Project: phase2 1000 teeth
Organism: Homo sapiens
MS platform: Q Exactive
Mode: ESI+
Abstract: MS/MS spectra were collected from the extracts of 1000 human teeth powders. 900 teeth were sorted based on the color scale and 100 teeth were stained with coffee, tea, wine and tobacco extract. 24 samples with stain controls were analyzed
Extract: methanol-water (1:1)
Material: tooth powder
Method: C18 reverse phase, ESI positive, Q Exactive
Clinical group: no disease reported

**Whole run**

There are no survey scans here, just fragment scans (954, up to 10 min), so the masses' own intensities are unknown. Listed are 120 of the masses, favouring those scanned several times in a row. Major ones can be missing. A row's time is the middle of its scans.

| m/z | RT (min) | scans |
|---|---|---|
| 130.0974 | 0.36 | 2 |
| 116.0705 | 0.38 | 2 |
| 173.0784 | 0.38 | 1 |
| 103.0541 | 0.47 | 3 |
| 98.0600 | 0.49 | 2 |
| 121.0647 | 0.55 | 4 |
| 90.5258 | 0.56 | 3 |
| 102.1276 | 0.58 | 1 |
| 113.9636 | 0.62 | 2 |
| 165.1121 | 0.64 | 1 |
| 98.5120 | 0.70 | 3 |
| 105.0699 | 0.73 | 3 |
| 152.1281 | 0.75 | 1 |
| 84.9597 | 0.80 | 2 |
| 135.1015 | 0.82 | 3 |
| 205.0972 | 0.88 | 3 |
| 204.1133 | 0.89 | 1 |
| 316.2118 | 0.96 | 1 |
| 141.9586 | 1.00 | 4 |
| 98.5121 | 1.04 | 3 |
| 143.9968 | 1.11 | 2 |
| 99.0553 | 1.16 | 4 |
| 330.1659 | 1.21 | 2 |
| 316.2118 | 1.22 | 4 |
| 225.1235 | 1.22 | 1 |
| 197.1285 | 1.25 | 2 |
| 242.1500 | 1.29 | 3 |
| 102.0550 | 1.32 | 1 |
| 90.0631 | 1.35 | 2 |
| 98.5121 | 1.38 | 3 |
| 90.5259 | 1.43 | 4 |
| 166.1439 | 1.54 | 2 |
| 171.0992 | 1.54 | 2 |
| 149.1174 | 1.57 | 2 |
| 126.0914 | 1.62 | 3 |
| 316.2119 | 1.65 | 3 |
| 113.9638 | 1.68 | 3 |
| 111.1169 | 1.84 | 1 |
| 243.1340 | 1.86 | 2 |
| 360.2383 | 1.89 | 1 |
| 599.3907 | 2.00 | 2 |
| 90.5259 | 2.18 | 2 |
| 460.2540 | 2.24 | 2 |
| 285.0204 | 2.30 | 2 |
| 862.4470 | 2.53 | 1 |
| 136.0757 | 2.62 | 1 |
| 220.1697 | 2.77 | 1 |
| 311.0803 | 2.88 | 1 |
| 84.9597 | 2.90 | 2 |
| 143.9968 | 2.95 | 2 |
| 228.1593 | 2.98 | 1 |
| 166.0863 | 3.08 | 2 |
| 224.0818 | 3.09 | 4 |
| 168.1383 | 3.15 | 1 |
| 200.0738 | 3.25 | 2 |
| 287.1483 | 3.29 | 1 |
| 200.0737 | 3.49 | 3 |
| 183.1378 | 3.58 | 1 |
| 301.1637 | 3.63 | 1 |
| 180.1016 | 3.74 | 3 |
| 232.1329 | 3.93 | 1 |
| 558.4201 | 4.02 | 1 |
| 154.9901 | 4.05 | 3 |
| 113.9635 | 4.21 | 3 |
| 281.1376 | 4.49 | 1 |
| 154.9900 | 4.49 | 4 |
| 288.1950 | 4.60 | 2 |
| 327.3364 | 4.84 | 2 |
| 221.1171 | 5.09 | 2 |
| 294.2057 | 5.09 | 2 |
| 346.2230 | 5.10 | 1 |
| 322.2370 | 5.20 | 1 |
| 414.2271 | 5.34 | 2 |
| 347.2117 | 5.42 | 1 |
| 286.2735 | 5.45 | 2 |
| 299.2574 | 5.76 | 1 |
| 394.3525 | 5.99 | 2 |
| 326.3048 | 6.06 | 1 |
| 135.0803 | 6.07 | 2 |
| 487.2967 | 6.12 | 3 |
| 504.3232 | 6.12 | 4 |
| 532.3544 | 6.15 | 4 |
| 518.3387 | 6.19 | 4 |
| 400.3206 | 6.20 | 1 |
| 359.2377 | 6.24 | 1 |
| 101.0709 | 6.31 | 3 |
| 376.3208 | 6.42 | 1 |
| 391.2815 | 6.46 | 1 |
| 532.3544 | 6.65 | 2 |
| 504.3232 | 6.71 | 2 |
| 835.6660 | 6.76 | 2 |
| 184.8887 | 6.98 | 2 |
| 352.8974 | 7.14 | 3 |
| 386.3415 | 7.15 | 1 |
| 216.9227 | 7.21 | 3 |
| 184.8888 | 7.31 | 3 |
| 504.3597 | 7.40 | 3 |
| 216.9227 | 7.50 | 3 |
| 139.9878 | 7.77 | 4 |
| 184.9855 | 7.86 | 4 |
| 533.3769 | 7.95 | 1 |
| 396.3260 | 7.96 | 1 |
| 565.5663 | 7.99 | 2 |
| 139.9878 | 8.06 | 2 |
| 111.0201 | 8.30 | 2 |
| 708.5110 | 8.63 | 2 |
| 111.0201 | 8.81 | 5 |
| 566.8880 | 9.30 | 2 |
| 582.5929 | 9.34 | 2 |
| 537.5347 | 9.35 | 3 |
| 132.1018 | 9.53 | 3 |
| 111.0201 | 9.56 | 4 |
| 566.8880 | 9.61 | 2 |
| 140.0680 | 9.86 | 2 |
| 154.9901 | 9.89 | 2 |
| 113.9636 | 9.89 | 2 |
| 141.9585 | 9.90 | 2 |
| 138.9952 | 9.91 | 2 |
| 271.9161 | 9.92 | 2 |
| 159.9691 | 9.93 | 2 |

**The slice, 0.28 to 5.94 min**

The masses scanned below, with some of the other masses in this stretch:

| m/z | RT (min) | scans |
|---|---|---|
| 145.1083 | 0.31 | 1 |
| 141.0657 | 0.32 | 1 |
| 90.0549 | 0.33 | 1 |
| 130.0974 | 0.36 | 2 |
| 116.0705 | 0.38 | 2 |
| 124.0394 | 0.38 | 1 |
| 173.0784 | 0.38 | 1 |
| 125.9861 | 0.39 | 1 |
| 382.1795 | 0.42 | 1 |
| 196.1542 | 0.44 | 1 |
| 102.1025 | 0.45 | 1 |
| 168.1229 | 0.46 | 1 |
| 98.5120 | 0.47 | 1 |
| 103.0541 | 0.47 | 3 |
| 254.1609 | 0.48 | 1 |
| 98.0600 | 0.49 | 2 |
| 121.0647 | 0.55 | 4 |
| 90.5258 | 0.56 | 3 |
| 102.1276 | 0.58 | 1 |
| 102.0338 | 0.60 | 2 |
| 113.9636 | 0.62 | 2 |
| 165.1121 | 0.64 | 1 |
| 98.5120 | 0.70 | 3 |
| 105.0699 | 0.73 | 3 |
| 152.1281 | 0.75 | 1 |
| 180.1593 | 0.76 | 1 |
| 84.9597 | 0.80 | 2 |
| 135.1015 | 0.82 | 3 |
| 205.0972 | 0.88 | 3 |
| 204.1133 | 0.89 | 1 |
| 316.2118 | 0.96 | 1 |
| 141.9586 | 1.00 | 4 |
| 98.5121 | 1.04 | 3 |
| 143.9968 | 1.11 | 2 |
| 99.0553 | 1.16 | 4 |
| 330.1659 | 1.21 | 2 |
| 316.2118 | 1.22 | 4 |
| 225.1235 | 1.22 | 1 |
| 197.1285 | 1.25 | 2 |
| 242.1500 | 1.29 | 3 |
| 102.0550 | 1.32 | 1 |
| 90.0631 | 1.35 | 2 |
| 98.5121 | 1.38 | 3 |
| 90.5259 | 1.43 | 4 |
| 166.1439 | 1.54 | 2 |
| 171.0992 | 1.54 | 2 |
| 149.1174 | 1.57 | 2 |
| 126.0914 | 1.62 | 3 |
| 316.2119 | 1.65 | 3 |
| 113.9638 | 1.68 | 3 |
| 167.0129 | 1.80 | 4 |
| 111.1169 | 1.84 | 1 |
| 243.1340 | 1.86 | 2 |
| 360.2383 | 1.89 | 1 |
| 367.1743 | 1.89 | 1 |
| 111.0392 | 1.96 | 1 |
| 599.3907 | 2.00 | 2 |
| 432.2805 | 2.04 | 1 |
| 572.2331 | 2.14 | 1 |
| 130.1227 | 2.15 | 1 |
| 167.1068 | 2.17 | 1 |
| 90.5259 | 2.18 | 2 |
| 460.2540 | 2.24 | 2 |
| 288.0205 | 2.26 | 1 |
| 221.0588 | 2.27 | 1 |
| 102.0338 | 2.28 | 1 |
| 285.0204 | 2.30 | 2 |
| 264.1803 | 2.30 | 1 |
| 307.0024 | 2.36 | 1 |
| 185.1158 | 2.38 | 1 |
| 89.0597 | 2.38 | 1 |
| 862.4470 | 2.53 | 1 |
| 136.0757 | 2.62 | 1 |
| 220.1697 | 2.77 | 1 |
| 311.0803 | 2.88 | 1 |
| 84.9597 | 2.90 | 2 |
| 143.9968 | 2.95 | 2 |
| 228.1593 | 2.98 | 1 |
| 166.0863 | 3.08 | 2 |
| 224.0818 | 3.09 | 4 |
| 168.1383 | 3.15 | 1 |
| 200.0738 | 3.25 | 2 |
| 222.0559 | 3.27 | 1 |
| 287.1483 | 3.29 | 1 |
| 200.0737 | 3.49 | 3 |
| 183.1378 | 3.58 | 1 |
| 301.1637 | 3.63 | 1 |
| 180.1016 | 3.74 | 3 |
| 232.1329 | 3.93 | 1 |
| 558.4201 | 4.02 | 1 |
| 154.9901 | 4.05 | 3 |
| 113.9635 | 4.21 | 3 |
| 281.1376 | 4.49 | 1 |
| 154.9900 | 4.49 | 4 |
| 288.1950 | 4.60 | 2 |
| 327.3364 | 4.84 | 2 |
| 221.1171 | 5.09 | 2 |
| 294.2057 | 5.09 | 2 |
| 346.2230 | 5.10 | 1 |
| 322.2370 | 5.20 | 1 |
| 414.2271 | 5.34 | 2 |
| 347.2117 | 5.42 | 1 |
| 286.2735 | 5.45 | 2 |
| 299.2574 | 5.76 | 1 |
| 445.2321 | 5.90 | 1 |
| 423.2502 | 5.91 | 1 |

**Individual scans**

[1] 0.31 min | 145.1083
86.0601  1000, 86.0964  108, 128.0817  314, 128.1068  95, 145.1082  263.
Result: Likely 4-guanidinobutanamide, NC(=O)CCCN=C(N)N (C5H12N4O, [M+H]+). (p = 0.86). Likely class: Carboxylic acids and derivatives.
Peak formulas, by exact mass: 86.0601 C4H8NO+ from *CCCC(N)=O | 128.0817 C5H10N3O+ (loss of NH3) | 145.1082 C5H13N4O+ precursor
Possible structures for C5H12N4O [M+H]+ (probability): 0.86 4-guanidinobutanamide, NC(=O)CCCN=C(N)N | 0.04 4-(hydrazinylmethylideneamino)butanamide, NN=CNCCCC(N)=O | 0.10 something else

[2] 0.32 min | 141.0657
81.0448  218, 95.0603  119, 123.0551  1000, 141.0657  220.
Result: Tentatively imidazole propionate, O=C(O)CCc1c[nH]cn1 (C6H8N2O2, [M+H]+). (p = 0.53). Likely class: Azoles.
Peak formulas, by exact mass: 81.0448 C4H5N2+ (loss of C2H4O2) | 95.0603 C5H7N2+ (loss of CH2O2) | 123.0551 C6H7N2O+ (loss of H2O) | 141.0657 C6H9N2O2+ precursor
Possible structures for C6H8N2O2 [M+H]+ (probability): 0.53 imidazole propionate, O=C(O)CCc1c[nH]cn1 | 0.05 2-(1,2-dihydropyrazin-2-yl)acetic acid, O=C(O)CC1C=NC=CN1 | 0.42 something else

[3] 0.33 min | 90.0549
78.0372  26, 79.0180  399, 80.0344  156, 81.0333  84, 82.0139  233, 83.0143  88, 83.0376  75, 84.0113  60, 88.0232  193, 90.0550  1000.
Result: Ion formula probably C3H8NO2+.

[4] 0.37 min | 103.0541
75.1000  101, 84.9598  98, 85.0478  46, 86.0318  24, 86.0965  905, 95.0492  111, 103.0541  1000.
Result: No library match. No formula scored well.

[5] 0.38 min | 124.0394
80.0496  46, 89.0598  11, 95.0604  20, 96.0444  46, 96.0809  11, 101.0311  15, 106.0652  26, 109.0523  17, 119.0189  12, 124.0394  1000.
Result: Ion formula C6H6NO2+; adduct and structure open. This scan alone may not settle the call.

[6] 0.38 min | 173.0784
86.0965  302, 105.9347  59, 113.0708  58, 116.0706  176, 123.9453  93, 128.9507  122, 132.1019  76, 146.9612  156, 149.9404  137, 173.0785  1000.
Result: Reads as inorganic or metal-containing ion. This scan alone may not settle the call. (p = 0.78)

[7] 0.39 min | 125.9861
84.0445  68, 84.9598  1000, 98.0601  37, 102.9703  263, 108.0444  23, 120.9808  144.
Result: Likely calcium adduct ion: CaC3H4NO2+. (p = 0.65)

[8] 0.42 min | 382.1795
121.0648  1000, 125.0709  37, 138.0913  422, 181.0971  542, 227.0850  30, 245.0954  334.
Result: C18H28N3O4S+; most likely C18H27N3O4S as [M+H]+. No structure assigned. (p = 0.72).
Peak formulas, by exact mass: 121.0648 C8H9O+ | 138.0913 C8H12NO+ | 181.0971 C9H13N2O2+ | 245.0954 C10H17N2O3S+ (loss of C8H11NO)

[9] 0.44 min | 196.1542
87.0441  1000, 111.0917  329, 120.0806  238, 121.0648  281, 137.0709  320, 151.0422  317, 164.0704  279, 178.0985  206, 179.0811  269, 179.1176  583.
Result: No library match. No formula scored well. By mass alone: 111.0917 C6H11N2+.

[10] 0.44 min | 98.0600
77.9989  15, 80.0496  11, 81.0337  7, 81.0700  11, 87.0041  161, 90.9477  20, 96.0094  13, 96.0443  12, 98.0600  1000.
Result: Ion formula C5H8NO+; adduct and structure open.

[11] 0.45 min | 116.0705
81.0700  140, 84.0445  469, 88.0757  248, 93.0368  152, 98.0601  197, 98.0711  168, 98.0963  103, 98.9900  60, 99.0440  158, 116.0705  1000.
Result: C5H10NO2+; most likely C5H9NO2 as [M+H]+. No structure assigned. (p = 0.78).
Peak formulas, by exact mass: 84.0445 C4H6NO+ (loss of CH4O) | 88.0757 C4H10NO+ (loss of CO) | 98.0601 C5H8NO+ (loss of H2O) | 99.0440 C5H7O2+ (loss of NH3) | 116.0705 C5H10NO2+ precursor
Possible structures for C5H9NO2 [M+H]+ (probability): 0.09 2-methoxy-3,4-dihydro-2H-pyrrol-5-ol, COC1CCC(O)=N1 | 0.03 methyl 4-iminobutanoate, COC(=O)CCC=N | 0.88 something else

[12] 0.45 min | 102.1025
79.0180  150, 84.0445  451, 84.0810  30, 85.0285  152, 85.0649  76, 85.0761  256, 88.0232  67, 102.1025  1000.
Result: C4H12N3+; most likely C4H11N3 as [M+H]+. No structure assigned.

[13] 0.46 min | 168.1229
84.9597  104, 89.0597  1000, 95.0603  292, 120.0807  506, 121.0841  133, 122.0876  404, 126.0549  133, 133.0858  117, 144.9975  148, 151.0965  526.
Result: Ion formula C6H18NO4+; adduct and structure open. This scan alone may not settle the call.

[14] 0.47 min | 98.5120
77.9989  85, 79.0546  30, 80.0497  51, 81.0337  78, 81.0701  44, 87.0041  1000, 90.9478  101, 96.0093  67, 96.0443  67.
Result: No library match. No formula scored well.

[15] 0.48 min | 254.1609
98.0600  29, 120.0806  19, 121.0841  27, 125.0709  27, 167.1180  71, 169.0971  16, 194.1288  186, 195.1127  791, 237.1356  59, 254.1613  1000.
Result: Tentatively Verpacamide A, NC(N)=NCCCC1NC(=O)C2CCCN2C1=O or a related isomer (C11H19N5O2, [M+H]+). (p = 0.60). Likely class: Carboxylic acids and derivatives.
Peak formulas, by exact mass: 167.1180 C9H15N2O+ (loss of C2H5N3O) | 194.1288 C10H16N3O+ (loss of CH4N2O) | 195.1127 C10H15N2O2+ (loss of CH5N3) | 254.1613 C11H20N5O2+ precursor

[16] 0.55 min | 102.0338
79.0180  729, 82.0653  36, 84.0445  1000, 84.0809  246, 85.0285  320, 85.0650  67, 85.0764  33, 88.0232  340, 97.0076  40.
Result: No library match. No formula scored well.

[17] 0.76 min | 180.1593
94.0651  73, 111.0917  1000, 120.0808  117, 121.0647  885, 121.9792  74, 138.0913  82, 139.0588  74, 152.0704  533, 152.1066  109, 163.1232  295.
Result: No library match. No formula scored well.

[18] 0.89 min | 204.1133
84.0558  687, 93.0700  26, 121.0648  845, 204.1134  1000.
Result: C11H14N3O+; most likely C11H13N3O as [M+H]+. No structure assigned. (p = 0.78).
Peak formulas, by exact mass: 84.0558 C3H6N3+ (loss of C8H8O) | 121.0648 C8H9O+ (loss of C3H5N3) | 204.1134 C11H14N3O+ precursor

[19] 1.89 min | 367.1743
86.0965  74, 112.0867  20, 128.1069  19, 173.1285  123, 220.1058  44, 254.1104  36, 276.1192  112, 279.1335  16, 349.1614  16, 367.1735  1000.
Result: C18H24N4NaO3+; most likely C18H24N4O3 as [M+Na]+. No structure assigned. (p = 0.76).
Peak formulas, by exact mass: 86.0965 C5H12N+ | 112.0867 C5H10N3+ | 128.1069 C7H14NO+ | 173.1285 C8H17N2O2+ (loss of C10H7N2NaO) | 220.1058 C9H15N3NaO2+ (loss of C9H9NO) | 276.1192 C11H17N4NaO3+• | 279.1335 C15H18N3NaO+• | 367.1735 C18H24N4NaO3+ precursor

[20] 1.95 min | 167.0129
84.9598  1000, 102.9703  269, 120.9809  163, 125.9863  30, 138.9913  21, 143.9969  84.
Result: Reads as inorganic or metal-containing ion. (p = 0.80)

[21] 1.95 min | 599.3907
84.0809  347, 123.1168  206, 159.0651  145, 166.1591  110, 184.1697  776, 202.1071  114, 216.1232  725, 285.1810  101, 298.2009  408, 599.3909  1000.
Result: Ion formula probably C31H55N2O9+. (p = 0.67).
Peak formulas, by exact mass: 84.0809 C5H10N+ | 123.1168 C9H15+ | 159.0651 C7H11O4+ | 166.1591 C11H20N+ | 184.1697 C11H22NO+ | 202.1071 C9H16NO4+ | 216.1232 C10H18NO4+ | 285.1810 C14H25N2O4+ | 298.2009 C16H28NO4+ | 599.3909 C31H55N2O9+ precursor

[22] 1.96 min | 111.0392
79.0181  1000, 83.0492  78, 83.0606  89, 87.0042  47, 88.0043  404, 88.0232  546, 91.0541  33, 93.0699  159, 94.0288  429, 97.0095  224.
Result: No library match. No formula scored well.

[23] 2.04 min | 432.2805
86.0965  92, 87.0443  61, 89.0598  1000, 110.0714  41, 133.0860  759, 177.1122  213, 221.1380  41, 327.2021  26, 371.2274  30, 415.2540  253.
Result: Likely Nonaethylene glycol, OCCOCCOCCOCCOCCOCCOCCOCCOCCO (C18H38O10, [M+NH4]+). (p = 0.88). Likely class: Organooxygen compounds.
Peak formulas, by exact mass: 87.0443 C4H7O2+ | 89.0598 C4H9O2+ from *CCOCCO | 133.0860 C6H13O3+ from *CCOCCOCCO | 177.1122 C8H17O4+ from *CCOCCOCCOCCO | 221.1380 C10H21O5+ from *CCOCCOCCOCCOCCO | 415.2540 C18H39O10+ (loss of NH3)
Possible structures for C18H38O10 [M+NH4]+ (probability): 0.88 Nonaethylene glycol, OCCOCCOCCOCCOCCOCCOCCOCCOCCO | 0.12 something else

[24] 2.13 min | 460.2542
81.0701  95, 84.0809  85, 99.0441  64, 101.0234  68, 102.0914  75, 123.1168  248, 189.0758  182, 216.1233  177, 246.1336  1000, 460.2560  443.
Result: C22H38NO9+; most likely C22H37NO9 as [M+H]+. No structure assigned. (p = 0.87).
Peak formulas, by exact mass: 81.0701 C6H9+ | 84.0809 C5H10N+ | 99.0441 C5H7O2+ | 101.0234 C4H5O3+ | 102.0914 C5H12NO+ | 123.1168 C9H15+ | 189.0758 C8H13O5+ | 216.1233 C10H18NO4+ | 246.1336 C11H20NO5+ | 460.2560 C22H38NO9+ precursor
Possible structures for C22H37NO9 [M+H]+ (probability): 0.20 COC(=O)CCC(=O)OC1CC(C)(C)N(CCOC(=O)CCC(=O)OCCO)C(C)(C)C1 (in silico) | 0.80 something else

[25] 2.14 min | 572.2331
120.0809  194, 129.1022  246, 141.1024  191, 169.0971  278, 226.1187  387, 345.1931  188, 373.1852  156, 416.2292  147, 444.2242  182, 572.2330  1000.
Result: C25H35N5NaO9+; most likely C25H35N5O9 as [M+Na]+. No structure assigned. This scan alone may not settle the call. (p = 0.82).
Peak formulas, by exact mass: 120.0809 C8H10N+ | 129.1022 C6H13N2O+ | 141.1024 C7H13N2O+ | 169.0971 C8H13N2O2+ | 226.1187 C10H16N3O3+ | 572.2330 C25H35N5NaO9+ precursor

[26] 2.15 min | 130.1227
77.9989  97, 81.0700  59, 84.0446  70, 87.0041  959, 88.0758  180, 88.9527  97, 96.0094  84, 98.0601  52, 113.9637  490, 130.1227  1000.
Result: C7H16NO+; most likely C7H15NO as [M+H]+. No structure assigned.

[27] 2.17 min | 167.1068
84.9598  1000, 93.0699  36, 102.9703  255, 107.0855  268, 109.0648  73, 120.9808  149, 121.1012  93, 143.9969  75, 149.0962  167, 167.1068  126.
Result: C10H15O2+; most likely C10H14O2 as [M+H]+. No structure assigned. Some main peaks are unassigned, so the spectrum may be mixed.

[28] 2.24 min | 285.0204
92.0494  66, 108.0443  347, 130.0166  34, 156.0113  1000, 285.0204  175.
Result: Level 2: Sulfachloropyridazine | C10H9ClN4O2S | [M+H]+ | Nc1ccc(S(=O)(=O)Nc2ccc(Cl)nn2)cc1. Class: Benzenoids > Benzene and substituted derivatives.
Peak formulas, by exact mass: 92.0494 C6H6N+ from *c1ccc(N)cc1 | 108.0443 C6H6NO+ (loss of C4H4ClN3OS) | 130.0166 C4H5ClN3+ from *Nc1ccc(Cl)nn1 | 156.0113 C6H6NO2S+ from *S(=O)(=O)c1ccc(N)cc1 | 285.0204 C10H10ClN4O2S+ precursor

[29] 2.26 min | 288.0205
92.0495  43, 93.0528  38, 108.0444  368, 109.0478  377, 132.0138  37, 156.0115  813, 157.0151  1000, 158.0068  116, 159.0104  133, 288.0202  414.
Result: Likely Cc1onc(NS(=O)(=O)c2ccc(N)cc2)c1Cl (C10H10ClN3O3S, [M+H]+). (p = 0.73).
Peak formulas, by exact mass: 92.0495 C6H6N+ from *c1ccc(N)cc1 | 108.0444 C6H6NO+ (loss of C4H5ClN2O2S) | 156.0115 C6H6NO2S+ from *S(=O)(=O)c1ccc(N)cc1 | 159.0104 C6H7O3S+ (loss of C4H4ClN3) | 288.0202 C10H11ClN3O3S+ precursor
Possible structures for C10H10ClN3O3S [M+H]+ (probability): 0.73 Cc1onc(NS(=O)(=O)c2ccc(N)cc2)c1Cl | 0.27 something else

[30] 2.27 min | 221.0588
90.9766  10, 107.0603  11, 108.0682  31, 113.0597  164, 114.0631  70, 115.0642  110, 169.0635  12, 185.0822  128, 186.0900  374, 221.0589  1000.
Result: Ion formula probably C10H10ClN4+. (p = 0.64).
Peak formulas, by exact mass: 185.0822 C10H9N4+ (loss of HCl) | 186.0900 C10H10N4+• | 221.0589 C10H10ClN4+ precursor
Possible structures for C10H9ClN4 [M+H]+ (probability): 0.12 4-N-(6-chloropyridazin-3-yl)benzene-1,4-diamine, Nc1ccc(Nc2ccc(Cl)nn2)cc1 | 0.03 Nc1ccc(Nc2nccc(Cl)n2)cc1 (in silico) | 0.85 something else

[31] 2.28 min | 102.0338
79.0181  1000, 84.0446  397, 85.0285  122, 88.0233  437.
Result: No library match. No formula scored well.

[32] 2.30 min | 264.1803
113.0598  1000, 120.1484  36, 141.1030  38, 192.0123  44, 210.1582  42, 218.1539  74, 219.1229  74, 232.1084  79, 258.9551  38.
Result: Ion formula probably C12H26NO5+. Another ion of the same compound would help confirm this. (p = 0.72).
Peak formulas, by exact mass: 113.0598 C6H9O2+ | 219.1229 C10H19O5+ (loss of C2H7N)

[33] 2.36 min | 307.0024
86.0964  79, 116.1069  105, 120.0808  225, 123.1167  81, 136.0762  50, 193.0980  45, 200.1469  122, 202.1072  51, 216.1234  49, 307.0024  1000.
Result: Appears at about the same time as scan 28, and the two masses fit one molecule, C10H9ClN4O2S, as [M+H]+ there and [M+Na]+ here. That would make the ion C10H9ClN4NaO2S+.

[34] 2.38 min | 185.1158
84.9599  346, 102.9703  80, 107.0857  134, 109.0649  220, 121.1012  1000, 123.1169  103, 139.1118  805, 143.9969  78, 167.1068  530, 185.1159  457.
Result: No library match. No formula scored well. By mass alone: 167.1068 C10H15O2+, 139.1118 C9H15O+, 123.1169 C9H15+, 121.1012 C9H13+, 109.0649 C7H9O+, 107.0857 C8H11+.

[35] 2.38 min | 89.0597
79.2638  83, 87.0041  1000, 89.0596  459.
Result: Ion formula probably C4H9O2+. This scan alone may not settle the call.

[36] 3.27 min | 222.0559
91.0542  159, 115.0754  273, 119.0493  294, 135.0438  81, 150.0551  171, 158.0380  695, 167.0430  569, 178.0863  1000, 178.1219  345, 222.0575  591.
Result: Ion formula C9H13NNaO2S+; adduct and structure open. Another ion of the same compound would help confirm this.

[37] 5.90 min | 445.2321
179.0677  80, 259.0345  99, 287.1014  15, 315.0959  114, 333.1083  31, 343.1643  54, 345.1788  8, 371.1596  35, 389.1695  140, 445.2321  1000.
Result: Tentatively dibutyl 2-dibutoxyphosphorylbutanedioate, CCCCOC(=O)CC(C(=O)OCCCC)P(=O)(OCCCC)OCCCC (C20H39O7P, [M+Na]+). (p = 0.54). Likely class: Organic phosphonic acids and derivatives.
Peak formulas, by exact mass: 179.0677 C8H12NaO3+ | 259.0345 C8H13NaO6P+ (loss of C12H26O) | 287.1014 C11H21NaO5P+ (loss of C9H18O2) | 315.0959 C12H21NaO6P+ (loss of C8H18O) | 333.1083 C12H23NaO7P+ (loss of C8H16) | 343.1643 C15H29NaO5P+ (loss of C5H10O2) | 345.1788 C15H31NaO5P+ (loss of C5H8O2) | 371.1596 C16H29NaO6P+ (loss of C4H10O) | 389.1695 C16H31NaO7P+ (loss of C4H8) | 445.2321 C20H39NaO7P+ precursor
Possible structures for C20H39O7P [M+Na]+ (probability): 0.54 dibutyl 2-dibutoxyphosphorylbutanedioate, CCCCOC(=O)CC(C(=O)OCCCC)P(=O)(OCCCC)OCCCC | 0.06 CC(C)COC(=O)CC(C(=O)OCC(C)C)P(=O)(OCC(C)C)OCC(C)C (in silico) | 0.40 something else

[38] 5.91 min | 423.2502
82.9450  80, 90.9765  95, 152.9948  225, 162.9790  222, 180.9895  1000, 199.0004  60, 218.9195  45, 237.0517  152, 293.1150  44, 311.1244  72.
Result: Appears at about the same time as scan 37, and together they fit one molecule, C20H39O7P, as [M+Na]+ there and [M+H]+ here. Likely dibutyl 2-dibutoxyphosphorylbutanedioate, CCCCOC(=O)CC(C(=O)OCCCC)P(=O)(OCCCC)OCCCC (C20H39O7P, [M+H]+). (p = 0.73).
Peak formulas, by exact mass: 152.9948 C3H6O5P+ | 162.9790 C4H4O5P+ | 180.9895 C4H6O6P+ | 199.0004 C4H8O7P+ | 237.0517 C8H14O6P+ (loss of C12H26O) | 293.1150 C12H22O6P+ (loss of C8H18O) | 311.1244 C12H24O7P+ (loss of C8H16)
Possible structures for C20H39O7P [M+H]+ (probability): 0.73 dibutyl 2-dibutoxyphosphorylbutanedioate, CCCCOC(=O)CC(C(=O)OCCCC)P(=O)(OCCCC)OCCCC | 0.27 something else

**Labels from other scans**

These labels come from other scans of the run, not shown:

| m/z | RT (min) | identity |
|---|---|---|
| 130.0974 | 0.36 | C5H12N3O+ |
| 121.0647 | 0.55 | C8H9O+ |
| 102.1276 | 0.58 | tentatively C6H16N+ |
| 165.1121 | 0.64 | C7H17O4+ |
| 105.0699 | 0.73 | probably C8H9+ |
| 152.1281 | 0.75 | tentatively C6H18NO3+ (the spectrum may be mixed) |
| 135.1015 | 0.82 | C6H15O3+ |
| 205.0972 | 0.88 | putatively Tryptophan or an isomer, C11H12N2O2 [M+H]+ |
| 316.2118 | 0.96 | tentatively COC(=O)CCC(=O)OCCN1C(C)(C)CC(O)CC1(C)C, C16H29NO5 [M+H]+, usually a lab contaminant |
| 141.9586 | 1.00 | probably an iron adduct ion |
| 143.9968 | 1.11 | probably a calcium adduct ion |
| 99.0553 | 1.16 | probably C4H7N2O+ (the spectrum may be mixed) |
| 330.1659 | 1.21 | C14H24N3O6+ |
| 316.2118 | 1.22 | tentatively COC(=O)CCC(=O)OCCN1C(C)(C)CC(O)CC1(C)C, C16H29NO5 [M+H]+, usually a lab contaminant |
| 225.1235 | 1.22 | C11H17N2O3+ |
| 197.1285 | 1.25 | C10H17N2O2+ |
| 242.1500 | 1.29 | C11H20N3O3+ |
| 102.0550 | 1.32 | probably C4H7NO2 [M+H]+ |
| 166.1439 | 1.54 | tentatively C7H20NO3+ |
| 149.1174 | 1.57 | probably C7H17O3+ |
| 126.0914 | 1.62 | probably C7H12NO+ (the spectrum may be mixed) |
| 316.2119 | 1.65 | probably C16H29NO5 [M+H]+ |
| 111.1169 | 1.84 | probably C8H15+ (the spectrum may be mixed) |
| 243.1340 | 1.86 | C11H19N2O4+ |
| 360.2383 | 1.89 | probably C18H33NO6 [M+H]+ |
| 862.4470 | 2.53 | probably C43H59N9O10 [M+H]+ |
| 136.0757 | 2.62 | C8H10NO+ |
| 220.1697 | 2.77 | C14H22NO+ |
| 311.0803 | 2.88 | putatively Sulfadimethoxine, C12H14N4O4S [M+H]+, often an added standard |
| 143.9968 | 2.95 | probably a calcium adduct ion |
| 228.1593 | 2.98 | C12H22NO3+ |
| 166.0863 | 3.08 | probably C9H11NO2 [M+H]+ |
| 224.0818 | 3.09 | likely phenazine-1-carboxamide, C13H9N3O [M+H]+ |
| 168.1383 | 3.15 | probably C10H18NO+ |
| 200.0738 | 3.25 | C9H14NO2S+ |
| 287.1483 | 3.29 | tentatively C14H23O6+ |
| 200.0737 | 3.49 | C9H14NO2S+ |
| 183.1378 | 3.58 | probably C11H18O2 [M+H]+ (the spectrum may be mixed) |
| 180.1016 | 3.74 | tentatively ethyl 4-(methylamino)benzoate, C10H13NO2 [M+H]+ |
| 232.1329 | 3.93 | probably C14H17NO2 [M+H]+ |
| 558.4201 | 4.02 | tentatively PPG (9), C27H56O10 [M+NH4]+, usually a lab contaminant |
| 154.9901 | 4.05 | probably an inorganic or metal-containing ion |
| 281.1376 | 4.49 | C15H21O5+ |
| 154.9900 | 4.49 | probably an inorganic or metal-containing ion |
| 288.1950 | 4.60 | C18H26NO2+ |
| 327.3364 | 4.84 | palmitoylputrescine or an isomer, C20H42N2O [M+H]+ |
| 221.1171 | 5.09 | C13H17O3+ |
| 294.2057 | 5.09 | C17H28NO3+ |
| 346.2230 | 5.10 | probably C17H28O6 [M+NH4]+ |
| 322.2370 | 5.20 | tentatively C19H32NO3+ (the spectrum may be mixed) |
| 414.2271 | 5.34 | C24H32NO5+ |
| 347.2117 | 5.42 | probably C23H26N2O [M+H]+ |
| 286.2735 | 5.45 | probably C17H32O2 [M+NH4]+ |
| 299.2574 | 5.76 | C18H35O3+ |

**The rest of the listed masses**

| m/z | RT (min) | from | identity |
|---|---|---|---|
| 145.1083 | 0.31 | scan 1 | likely 4-guanidinobutanamide, C5H12N4O [M+H]+ |
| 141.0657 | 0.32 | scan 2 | tentatively imidazole propionate, C6H8N2O2 [M+H]+ |
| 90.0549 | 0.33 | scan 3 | tentatively C3H8NO2+ |
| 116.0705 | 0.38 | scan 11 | probably C5H9NO2 [M+H]+ |
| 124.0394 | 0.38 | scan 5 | probably C6H6NO2+ |
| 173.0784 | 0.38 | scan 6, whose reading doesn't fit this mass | unknown |
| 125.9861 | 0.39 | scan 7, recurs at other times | probably a calcium adduct ion (perhaps background, or a peak's tail) |
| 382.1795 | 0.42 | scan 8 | probably C18H27N3O4S [M+H]+ |
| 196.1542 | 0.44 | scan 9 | unknown |
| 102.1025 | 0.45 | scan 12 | probably C4H11N3 [M+H]+ |
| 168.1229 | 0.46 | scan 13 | probably C6H18NO4+ |
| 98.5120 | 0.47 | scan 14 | unknown |
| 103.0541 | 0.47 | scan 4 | unknown |
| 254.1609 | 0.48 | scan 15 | tentatively Verpacamide A or an isomer, C11H19N5O2 [M+H]+ |
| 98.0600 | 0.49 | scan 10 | probably C5H8NO+ |
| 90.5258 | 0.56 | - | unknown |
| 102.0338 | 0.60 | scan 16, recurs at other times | unknown (perhaps background, or a peak's tail) |
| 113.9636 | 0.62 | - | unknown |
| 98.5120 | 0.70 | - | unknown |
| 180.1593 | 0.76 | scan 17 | unknown |
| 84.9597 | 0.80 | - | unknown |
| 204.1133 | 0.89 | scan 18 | probably C11H13N3O [M+H]+ |
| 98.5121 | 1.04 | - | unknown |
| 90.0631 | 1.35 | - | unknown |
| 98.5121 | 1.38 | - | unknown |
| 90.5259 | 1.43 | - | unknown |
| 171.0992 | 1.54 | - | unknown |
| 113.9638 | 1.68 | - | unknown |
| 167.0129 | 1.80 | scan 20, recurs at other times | probably an inorganic or metal-containing ion (perhaps background, or a peak's tail) |
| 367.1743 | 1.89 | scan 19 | probably C18H24N4O3 [M+Na]+ |
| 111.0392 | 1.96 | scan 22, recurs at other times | unknown (perhaps background, or a peak's tail) |
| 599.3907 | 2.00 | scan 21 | tentatively C31H55N2O9+ |
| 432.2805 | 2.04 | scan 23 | likely Nonaethylene glycol, C18H38O10 [M+NH4]+, usually a lab contaminant |
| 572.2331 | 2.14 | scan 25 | probably C25H35N5O9 [M+Na]+ |
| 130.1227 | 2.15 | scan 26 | probably C7H15NO [M+H]+ |
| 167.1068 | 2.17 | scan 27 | probably C10H14O2 [M+H]+ (the spectrum may be mixed) |
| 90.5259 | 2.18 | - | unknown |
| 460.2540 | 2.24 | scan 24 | probably C22H37NO9 [M+H]+ |
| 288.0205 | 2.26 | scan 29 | likely Cc1onc(NS(=O)(=O)c2ccc(N)cc2)c1Cl, C10H10ClN3O3S [M+H]+, often an added standard |
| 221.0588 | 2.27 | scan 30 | tentatively C10H10ClN4+ |
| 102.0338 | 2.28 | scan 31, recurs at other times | unknown (perhaps background, or a peak's tail) |
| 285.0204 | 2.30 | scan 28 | putatively Sulfachloropyridazine, C10H9ClN4O2S [M+H]+, often an added standard |
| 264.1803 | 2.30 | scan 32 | tentatively C12H26NO5+ |
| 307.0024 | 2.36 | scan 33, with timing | probably [M+Na]+ of the molecule that gives 285.0204 (putatively Sulfachloropyridazine), often an added standard |
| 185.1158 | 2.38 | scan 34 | unknown |
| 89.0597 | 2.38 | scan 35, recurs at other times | tentatively C4H9O2+ (perhaps background, or a peak's tail) |
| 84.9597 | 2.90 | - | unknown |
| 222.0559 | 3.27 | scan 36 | probably C9H13NNaO2S+ |
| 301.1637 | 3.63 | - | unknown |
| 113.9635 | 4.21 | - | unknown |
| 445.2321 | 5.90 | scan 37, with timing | probably [M+Na]+ of the molecule that gives 423.2502 (likely dibutyl 2-dibutoxyphosphorylbutanedioate), usually a lab contaminant |
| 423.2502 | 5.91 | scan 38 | likely dibutyl 2-dibutoxyphosphorylbutanedioate, C20H39O7P [M+H]+, usually a lab contaminant |

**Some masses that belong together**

- At 2.30 min, 2 masses probably come from one molecule, putatively Sulfachloropyridazine (C10H9ClN4O2S), often an added standard: 285.0204 [M+H]+ and 307.0024 [M+Na]+.
- At 5.91 min, 2 masses probably come from one molecule, likely dibutyl 2-dibutoxyphosphorylbutanedioate (C20H39O7P), usually a lab contaminant: 423.2502 [M+H]+ and 445.2321 [M+Na]+.